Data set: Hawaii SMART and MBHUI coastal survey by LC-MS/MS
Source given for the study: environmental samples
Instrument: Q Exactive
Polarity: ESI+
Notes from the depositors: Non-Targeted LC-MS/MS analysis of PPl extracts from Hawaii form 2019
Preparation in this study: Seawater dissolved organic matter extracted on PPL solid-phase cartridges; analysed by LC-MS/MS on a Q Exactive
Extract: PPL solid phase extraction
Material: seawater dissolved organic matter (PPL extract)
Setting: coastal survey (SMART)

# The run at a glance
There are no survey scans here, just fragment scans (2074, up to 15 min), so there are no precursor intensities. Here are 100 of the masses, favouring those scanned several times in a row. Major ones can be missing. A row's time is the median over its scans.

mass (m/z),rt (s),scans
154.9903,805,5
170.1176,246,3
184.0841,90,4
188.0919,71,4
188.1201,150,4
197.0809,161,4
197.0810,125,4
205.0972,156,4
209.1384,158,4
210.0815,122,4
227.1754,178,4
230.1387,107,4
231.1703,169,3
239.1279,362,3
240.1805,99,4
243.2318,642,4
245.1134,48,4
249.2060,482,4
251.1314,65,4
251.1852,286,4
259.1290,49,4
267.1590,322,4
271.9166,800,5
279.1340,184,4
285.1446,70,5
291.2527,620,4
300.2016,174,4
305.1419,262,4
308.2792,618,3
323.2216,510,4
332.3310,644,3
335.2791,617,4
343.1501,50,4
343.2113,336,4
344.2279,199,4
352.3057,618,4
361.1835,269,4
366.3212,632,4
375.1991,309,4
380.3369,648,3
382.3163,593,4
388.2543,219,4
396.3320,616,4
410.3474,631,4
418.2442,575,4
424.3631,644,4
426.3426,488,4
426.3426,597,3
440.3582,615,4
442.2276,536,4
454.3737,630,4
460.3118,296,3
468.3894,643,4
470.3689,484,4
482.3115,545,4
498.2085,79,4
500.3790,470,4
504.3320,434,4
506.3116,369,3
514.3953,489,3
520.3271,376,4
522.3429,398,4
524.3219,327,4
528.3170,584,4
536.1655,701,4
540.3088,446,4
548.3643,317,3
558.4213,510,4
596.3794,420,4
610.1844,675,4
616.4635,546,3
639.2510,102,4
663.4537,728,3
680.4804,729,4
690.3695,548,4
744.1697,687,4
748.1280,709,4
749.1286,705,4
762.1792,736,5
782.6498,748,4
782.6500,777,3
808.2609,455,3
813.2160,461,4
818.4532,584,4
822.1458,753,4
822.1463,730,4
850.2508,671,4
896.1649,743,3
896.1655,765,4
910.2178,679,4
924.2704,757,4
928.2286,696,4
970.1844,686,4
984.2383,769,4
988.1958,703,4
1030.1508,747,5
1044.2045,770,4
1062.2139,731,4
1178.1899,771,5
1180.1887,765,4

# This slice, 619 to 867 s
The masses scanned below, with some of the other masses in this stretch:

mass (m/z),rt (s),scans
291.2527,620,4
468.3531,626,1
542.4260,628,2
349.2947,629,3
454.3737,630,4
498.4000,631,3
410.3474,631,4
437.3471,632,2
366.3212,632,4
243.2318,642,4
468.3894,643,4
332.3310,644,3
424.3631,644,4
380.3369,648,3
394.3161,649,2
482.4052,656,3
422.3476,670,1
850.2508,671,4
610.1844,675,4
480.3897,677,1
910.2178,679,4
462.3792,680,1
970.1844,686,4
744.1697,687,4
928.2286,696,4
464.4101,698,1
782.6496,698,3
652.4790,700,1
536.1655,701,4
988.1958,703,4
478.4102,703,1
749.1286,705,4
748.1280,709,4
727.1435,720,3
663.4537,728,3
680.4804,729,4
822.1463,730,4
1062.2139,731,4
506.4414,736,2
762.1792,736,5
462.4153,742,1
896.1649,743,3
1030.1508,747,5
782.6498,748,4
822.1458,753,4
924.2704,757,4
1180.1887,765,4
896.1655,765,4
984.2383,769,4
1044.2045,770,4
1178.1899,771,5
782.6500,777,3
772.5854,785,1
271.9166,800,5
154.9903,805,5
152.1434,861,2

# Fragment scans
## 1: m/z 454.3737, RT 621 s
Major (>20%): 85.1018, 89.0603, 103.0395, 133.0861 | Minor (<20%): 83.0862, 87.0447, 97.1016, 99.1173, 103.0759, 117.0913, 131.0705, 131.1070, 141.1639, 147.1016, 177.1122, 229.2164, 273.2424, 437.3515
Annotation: [M+NH4]+ of C23H48O7; a weak lead is CCCCCCCCCCCOCCOCCOCCOCCOCCOCCO or something close to it. Likely class: Organooxygen compounds.
Peaks: 83.0862 C6H11+ | 85.1018 C6H13+ | 87.0447 C4H7O2+ | 89.0603 C4H9O2+ | 97.1016 C7H13+ | 99.1173 C7H15+ | 103.0395 C4H7O3+ | 103.0759 C5H11O2+ | 117.0913 C6H13O2+ | 131.0705 C6H11O3+ | 131.1070 C7H15O2+ | 133.0861 C6H13O3+ | 141.1639 C10H21+ | 147.1016 C7H15O3+ | 177.1122 C8H17O4+ | 229.2164 C14H29O2+

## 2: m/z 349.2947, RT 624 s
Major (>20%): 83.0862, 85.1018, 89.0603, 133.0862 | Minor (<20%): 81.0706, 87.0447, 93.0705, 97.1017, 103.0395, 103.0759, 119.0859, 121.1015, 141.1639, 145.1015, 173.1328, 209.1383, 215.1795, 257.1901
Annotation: Likely formula C19H40O5 ([M+H]+, ion C19H41O5+). Likely class: Organooxygen compounds.
Ranked candidates for C19H40O5 [M+H]+: CCCCCCCCCCOCCOCCOCCOCC(C)O (in silico) (0.08) | CCCCCCCCCCOCC(C)OCCOCCOCCO (in silico) (0.03) | CCCCCCCCCCOCCOCCOCCOCCCO (in silico) (0.03) | not listed (0.86)
Peaks: 81.0706 C6H9+ | 83.0862 C6H11+ | 85.1018 C6H13+ | 87.0447 C4H7O2+ | 93.0705 C7H9+ | 97.1017 C7H13+ | 103.0395 C4H7O3+ | 103.0759 C5H11O2+ | 119.0859 C9H11+ | 121.1015 C9H13+ | 141.1639 C10H21+ | 145.1015 C11H13+ | 173.1328 C13H17+ | 209.1383 C9H21O5+

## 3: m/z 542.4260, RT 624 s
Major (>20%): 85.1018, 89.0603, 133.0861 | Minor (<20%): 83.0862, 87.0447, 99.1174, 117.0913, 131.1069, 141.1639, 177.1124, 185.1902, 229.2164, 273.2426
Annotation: [M+NH4]+ of C27H56O9; a weak lead is CCCCCCCCCCCOCCOCCOCCOCCOCCOCCOCCOCCO or something close to it. Likely class: Organooxygen compounds.
Peaks: 83.0862 C6H11+ | 85.1018 C6H13+ | 87.0447 C4H7O2+ | 89.0603 C4H9O2+ | 99.1174 C7H15+ | 117.0913 C6H13O2+ | 131.1069 C7H15O2+ | 133.0861 C6H13O3+ | 141.1639 C10H21+ | 177.1124 C8H17O4+ | 185.1902 C12H25O+ | 229.2164 C14H29O2+ | 273.2426 C16H33O3+

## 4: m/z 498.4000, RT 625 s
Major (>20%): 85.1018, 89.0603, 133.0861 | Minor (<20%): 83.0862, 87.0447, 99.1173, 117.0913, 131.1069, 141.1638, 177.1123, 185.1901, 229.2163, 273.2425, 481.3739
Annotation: [M+NH4]+ of C25H52O8; a weak lead is CCCCCCCCCCCOCCOCCOCCOCCOCCOCCOCCO or something close to it. Likely class: Organooxygen compounds.
Peaks: 83.0862 C6H11+ | 85.1018 C6H13+ | 87.0447 C4H7O2+ | 89.0603 C4H9O2+ | 99.1173 C7H15+ | 117.0913 C6H13O2+ | 131.1069 C7H15O2+ | 133.0861 C6H13O3+ | 141.1638 C10H21+ | 177.1123 C8H17O4+ | 185.1901 C12H25O+ | 229.2163 C14H29O2+ | 273.2425 C16H33O3+ | 481.3739 C25H53O8+ (NH3 lost)

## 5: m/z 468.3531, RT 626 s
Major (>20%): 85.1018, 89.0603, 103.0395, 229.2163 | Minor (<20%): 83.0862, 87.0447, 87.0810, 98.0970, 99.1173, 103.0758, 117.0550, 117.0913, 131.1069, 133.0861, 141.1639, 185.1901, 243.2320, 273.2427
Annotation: Likely formula C23H46O8 ([M+NH4]+, ion C23H50NO8+). Likely class: Carboxylic acids and derivatives.
Ranked candidates for C23H46O8 [M+NH4]+: CCCCCCCCCCOCCOCCOCCOCCOCCOCC(=O)OC (0.18) | CCCCCCCCCCCOCCOCCOCCOCCOCCOCC(=O)O (0.15) | CCCCCCCCCCOCCOCCOCCOCCOCCOCCC(=O)O (0.06) | not listed (0.61)
Peaks: 83.0862 C6H11+ | 85.1018 C6H13+ | 87.0447 C4H7O2+ | 87.0810 C5H11O+ | 89.0603 C4H9O2+ | 99.1173 C7H15+ | 103.0395 C4H7O3+ | 103.0758 C5H11O2+ | 117.0550 C5H9O3+ | 117.0913 C6H13O2+ | 131.1069 C7H15O2+ | 133.0861 C6H13O3+ | 141.1639 C10H21+ | 185.1901 C12H25O+ | 229.2163 C14H29O2+ | 243.2320 C15H31O2+ | 273.2427 C16H33O3+

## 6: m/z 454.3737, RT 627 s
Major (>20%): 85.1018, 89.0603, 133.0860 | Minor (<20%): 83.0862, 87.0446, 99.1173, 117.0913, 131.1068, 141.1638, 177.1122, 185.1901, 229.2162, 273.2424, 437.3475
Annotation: [M+NH4]+ of C23H48O7; a weak lead is CCCCCCCCCCCOCCOCCOCCOCCOCCOCCO or something close to it. Likely class: Organooxygen compounds.
Peaks: 83.0862 C6H11+ | 85.1018 C6H13+ | 87.0446 C4H7O2+ | 89.0603 C4H9O2+ | 99.1173 C7H15+ | 117.0913 C6H13O2+ | 131.1068 C7H15O2+ | 133.0860 C6H13O3+ | 141.1638 C10H21+ | 177.1122 C8H17O4+ | 185.1901 C12H25O+ | 229.2162 C14H29O2+ | 437.3475 C23H49O7+ (NH3 lost)

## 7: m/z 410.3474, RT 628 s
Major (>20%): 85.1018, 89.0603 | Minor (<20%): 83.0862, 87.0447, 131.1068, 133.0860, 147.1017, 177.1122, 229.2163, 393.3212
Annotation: [M+NH4]+ of C21H44O6; a weak lead is 2-[2-[2-[2-(2-undecoxyethoxy)ethoxy]ethoxy]ethoxy]ethanol, CCCCCCCCCCCOCCOCCOCCOCCOCCO or something close to it. Likely class: Organooxygen compounds.
Peaks: 83.0862 C6H11+ | 85.1018 C6H13+ | 87.0447 C4H7O2+ | 131.1068 C7H15O2+ | 147.1017 C7H15O3+ | 393.3212 C21H45O6+ (NH3 lost)

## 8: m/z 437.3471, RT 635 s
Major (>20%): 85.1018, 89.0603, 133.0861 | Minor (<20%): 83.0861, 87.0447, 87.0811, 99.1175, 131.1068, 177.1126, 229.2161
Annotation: This mass peaks at the same time as that of scan 1, and together they fit one molecule, C23H48O7, as [M+NH4]+ there and [M+H]+ here. [M+H]+ of C23H48O7; a weak lead is CCCCCCCCCCCOCCOCCOCCOCCOCCOCCO or something close to it. Likely class: Organooxygen compounds.
Peaks: 83.0861 C6H11+ | 85.1018 C6H13+ | 87.0447 C4H7O2+ | 87.0811 C5H11O+ | 89.0603 C4H9O2+ | 99.1175 C7H15+ | 131.1068 C7H15O2+ | 133.0861 C6H13O3+ | 177.1126 C8H17O4+ | 229.2161 C14H29O2+

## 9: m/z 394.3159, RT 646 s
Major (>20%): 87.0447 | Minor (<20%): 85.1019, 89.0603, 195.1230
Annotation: Likely formula C20H40O6 ([M+NH4]+, ion C20H44NO6+).
Ranked candidates for C20H40O6 [M+NH4]+: 2-[2-[2-(2-decoxyethoxy)ethoxy]ethoxy]ethyl acetate, CCCCCCCCCCOCCOCCOCCOCCOC(C)=O (0.21) | not listed (0.79)
Peaks: 85.1019 C6H13+ | 87.0447 C4H7O2+ | 89.0603 C4H9O2+ | 195.1230 C8H19O5+

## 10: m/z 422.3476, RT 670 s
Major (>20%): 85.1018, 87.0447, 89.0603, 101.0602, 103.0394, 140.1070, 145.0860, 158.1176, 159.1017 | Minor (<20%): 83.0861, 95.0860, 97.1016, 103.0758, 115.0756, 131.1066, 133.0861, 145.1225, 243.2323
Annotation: The ion is C22H48NO6+.
Peaks: 83.0861 C6H11+ | 85.1018 C6H13+ | 87.0447 C4H7O2+ | 95.0860 C7H11+ | 97.1016 C7H13+ | 101.0602 C5H9O2+ | 103.0394 C4H7O3+ | 103.0758 C5H11O2+ | 115.0756 C6H11O2+ | 131.1066 C7H15O2+ | 145.0860 C7H13O3+ | 145.1225 C8H17O2+ | 158.1176 C8H16NO2+ | 159.1017 C8H15O3+ | 243.2323 C15H31O2+

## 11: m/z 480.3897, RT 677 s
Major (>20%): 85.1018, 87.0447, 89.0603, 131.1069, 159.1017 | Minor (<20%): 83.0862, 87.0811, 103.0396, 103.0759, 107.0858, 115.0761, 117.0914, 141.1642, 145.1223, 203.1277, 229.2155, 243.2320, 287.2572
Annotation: Likely formula C25H50O7 ([M+NH4]+, ion C25H54NO7+). Likely class: Organooxygen compounds.
Ranked candidates for C25H50O7 [M+NH4]+: C=CCOCCOCCOCCOCCOCCOCCOCCCCCCCCCC (0.12) | not listed (0.88)
Peaks: 83.0862 C6H11+ | 85.1018 C6H13+ | 87.0447 C4H7O2+ | 87.0811 C5H11O+ | 103.0396 C4H7O3+ | 103.0759 C5H11O2+ | 107.0858 C8H11+ | 115.0761 C6H11O2+ | 117.0914 C6H13O2+ | 131.1069 C7H15O2+ | 141.1642 C10H21+ | 145.1223 C8H17O2+ | 159.1017 C8H15O3+ | 203.1277 C10H19O4+ | 243.2320 C15H31O2+

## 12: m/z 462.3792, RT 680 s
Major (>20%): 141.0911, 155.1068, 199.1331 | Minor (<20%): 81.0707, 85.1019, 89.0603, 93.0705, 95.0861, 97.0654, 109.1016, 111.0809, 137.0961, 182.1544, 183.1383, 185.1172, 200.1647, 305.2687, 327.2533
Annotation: The ion is C25H52NO6+. Another ion of the same compound would help confirm this.
Peaks: 81.0707 C6H9+ | 85.1019 C6H13+ | 93.0705 C7H9+ | 95.0861 C7H11+ | 97.0654 C6H9O+ | 109.1016 C8H13+ | 111.0809 C7H11O+ | 137.0961 C9H13O+ | 141.0911 C8H13O2+ | 155.1068 C9H15O2+ | 182.1544 C11H20NO+ | 183.1383 C11H19O2+ | 185.1172 C10H17O3+ | 199.1331 C11H19O3+ | 200.1647 C11H22NO2+ | 305.2687 C17H37O4+

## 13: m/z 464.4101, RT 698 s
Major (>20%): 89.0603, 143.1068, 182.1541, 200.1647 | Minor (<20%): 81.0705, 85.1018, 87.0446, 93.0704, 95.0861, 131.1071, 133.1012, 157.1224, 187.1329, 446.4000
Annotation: The ion is C29H54NO3+.
Peaks: 81.0705 C6H9+ | 85.1018 C6H13+ | 87.0446 C4H7O2+ | 93.0704 C7H9+ | 95.0861 C7H11+ | 131.1071 C7H15O2+ | 133.1012 C10H13+ | 143.1068 C8H15O2+ | 157.1224 C9H17O2+ | 182.1541 C11H20NO+ | 187.1329 C10H19O3+ | 200.1647 C11H22NO2+ | 446.4000 C29H52NO2+ (H2O lost)

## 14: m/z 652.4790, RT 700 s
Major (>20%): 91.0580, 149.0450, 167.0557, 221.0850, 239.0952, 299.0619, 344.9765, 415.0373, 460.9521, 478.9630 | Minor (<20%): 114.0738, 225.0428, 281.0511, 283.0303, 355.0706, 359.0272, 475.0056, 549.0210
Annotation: Tentative composition C37H66NO8+.

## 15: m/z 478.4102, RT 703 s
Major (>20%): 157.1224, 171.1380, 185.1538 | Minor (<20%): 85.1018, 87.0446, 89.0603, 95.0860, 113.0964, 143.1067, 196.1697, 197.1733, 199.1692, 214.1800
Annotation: Ranked ion formulas (unconfirmed): C26H56NO6+, score 0.87. Top candidate: [M+NH4]+ of C26H52O6. If C26H56NO6+: fragment formulas: 214.1800 C12H24NO2+, 199.1692 C12H23O2+, 196.1697 C12H22NO+, 185.1538 C11H21O2+, 171.1380 C10H19O2+, 157.1224 C9H17O2+, 143.1067 C8H15O2+, 113.0964 C7H13O+, 95.0860 C7H11+, 87.0446 C4H7O2+, 85.1018 C6H13+.

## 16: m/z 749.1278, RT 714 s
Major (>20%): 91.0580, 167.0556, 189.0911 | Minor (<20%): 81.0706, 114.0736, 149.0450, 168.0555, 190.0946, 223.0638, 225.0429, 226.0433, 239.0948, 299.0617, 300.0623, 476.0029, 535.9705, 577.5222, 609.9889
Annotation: Fragments with one fitting formula: 168.0555 C10H6N3+, 149.0450 C5H9O5+.

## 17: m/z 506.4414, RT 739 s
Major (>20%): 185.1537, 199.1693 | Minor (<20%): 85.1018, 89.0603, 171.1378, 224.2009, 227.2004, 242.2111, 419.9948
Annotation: Likely formula C28H56O6 ([M+NH4]+, ion C28H60NO6+).
Ranked candidates for C28H56O6 [M+NH4]+: CCCCCCCCCCCOCCOCCOCCOCCOC(=O)CCCCCCCC (in silico) (0.19) | not listed (0.81)
Peaks: 85.1018 C6H13+ | 171.1378 C10H19O2+ | 185.1537 C11H21O2+ | 199.1693 C12H23O2+ | 224.2009 C14H26NO+ | 227.2004 C14H27O2+ | 242.2111 C14H28NO2+

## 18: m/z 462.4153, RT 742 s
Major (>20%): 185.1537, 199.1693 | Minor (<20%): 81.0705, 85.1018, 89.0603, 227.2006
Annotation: Likely formula C26H52O5 ([M+NH4]+, ion C26H56NO5+). Likely class: Fatty Acyls.
Ranked candidates for C26H52O5 [M+NH4]+: CCCCCCCCCCCOCCOCCOCCOC(=O)CCCCCCCC (in silico) (0.20) | not listed (0.80)
Peaks: 81.0705 C6H9+ | 85.1018 C6H13+ | 185.1537 C11H21O2+ | 199.1693 C12H23O2+ | 227.2006 C14H27O2+

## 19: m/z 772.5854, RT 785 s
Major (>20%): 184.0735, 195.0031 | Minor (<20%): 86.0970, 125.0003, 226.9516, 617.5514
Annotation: The ion is C43H83NO8P+. Likely class: Glycerophospholipids.
Peaks: 86.0970 C5H12N+ | 125.0003 C2H6O4P+ | 184.0735 C5H15NO4P+ | 617.5514 C40H73O4+

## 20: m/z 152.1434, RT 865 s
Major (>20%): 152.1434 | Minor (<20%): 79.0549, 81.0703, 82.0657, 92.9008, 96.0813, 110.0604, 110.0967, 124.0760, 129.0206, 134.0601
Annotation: The ion is C10H18N+.
Peaks: 79.0549 C6H7+ (C4H11N lost) | 81.0703 C6H9+ (C4H9N lost) | 82.0657 C5H8N+ (C5H10 lost) | 96.0813 C6H10N+ (C4H8 lost) | 110.0967 C7H12N+ (C3H6 lost) | 152.1434 C10H18N+ precursor

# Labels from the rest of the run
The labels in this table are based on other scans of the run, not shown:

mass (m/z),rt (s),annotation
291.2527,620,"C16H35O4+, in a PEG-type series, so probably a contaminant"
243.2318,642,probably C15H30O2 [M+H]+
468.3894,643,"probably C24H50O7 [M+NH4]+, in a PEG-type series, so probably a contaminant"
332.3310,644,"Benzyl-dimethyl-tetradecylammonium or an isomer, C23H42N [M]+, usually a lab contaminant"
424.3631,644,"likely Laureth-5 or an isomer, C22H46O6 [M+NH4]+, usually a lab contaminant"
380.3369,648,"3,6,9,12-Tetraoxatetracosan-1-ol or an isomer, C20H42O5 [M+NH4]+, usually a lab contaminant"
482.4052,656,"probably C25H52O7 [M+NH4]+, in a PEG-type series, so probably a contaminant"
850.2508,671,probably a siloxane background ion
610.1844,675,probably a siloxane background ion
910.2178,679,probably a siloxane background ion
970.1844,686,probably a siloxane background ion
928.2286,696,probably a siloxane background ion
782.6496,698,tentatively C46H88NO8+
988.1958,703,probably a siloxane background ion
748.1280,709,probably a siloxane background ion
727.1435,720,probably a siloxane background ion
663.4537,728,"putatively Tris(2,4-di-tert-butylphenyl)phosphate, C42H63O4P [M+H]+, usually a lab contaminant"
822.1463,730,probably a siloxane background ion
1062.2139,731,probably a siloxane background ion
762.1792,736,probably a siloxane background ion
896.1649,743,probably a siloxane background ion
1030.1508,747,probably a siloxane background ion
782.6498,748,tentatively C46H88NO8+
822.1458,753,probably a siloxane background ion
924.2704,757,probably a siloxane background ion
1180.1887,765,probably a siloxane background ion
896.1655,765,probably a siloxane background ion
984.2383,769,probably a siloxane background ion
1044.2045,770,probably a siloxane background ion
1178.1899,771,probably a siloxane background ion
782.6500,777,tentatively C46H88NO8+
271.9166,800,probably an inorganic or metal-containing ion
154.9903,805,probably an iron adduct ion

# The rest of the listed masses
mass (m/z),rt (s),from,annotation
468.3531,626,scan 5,probably C23H46O8 [M+NH4]+
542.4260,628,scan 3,"tentatively CCCCCCCCCCCOCCOCCOCCOCCOCCOCCOCCOCCO or an isomer, C27H56O9 [M+NH4]+, usually a lab contaminant"
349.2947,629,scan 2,probably C19H40O5 [M+H]+
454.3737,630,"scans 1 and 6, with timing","probably [M+NH4]+ of the molecule that gives 437.3471 (tentatively CCCCCCCCCCCOCCOCCOCCOCCOCCOCCO or an isomer), usually a lab contaminant"
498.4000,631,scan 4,"tentatively CCCCCCCCCCCOCCOCCOCCOCCOCCOCCOCCO or an isomer, C25H52O8 [M+NH4]+, usually a lab contaminant"
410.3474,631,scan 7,"tentatively 2-[2-[2-[2-(2-undecoxyethoxy)ethoxy]ethoxy]ethoxy]ethanol or an isomer, C21H44O6 [M+NH4]+, usually a lab contaminant"
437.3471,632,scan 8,"tentatively CCCCCCCCCCCOCCOCCOCCOCCOCCOCCO or an isomer, C23H48O7 [M+H]+, usually a lab contaminant"
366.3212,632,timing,probably [M+NH4]+ of the molecule that gives 349.2947 (C19H40O5)
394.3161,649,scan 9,probably C20H40O6 [M+NH4]+
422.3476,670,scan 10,C22H48NO6+
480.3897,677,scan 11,probably C25H50O7 [M+NH4]+
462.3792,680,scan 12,probably C25H52NO6+
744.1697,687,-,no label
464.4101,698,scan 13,C29H54NO3+
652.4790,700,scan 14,tentatively C37H66NO8+
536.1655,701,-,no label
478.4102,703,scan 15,no label
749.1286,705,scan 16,no label
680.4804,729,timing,"probably [M+NH4]+ of the molecule that gives 663.4537 (putatively Tris(2,4-di-tert-butylphenyl)phosphate), usually a lab contaminant"
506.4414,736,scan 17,probably C28H56O6 [M+NH4]+
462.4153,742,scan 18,probably C26H52O5 [M+NH4]+
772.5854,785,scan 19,C43H83NO8P+
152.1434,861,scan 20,C10H18N+

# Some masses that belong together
- At 629 s, 2 masses probably come from one molecule, C19H40O5: 349.2947 [M+H]+ and 366.3212 [M+NH4]+.
- At 632 s, 2 masses probably come from one molecule, tentatively CCCCCCCCCCCOCCOCCOCCOCCOCCOCCO or an isomer (C23H48O7), usually a lab contaminant: 437.3471 [M+H]+ and 454.3737 [M+NH4]+.
- At 728 s, 2 masses probably come from one molecule, putatively Tris(2,4-di-tert-butylphenyl)phosphate (C42H63O4P), usually a lab contaminant: 663.4537 [M+H]+ and 680.4804 [M+NH4]+.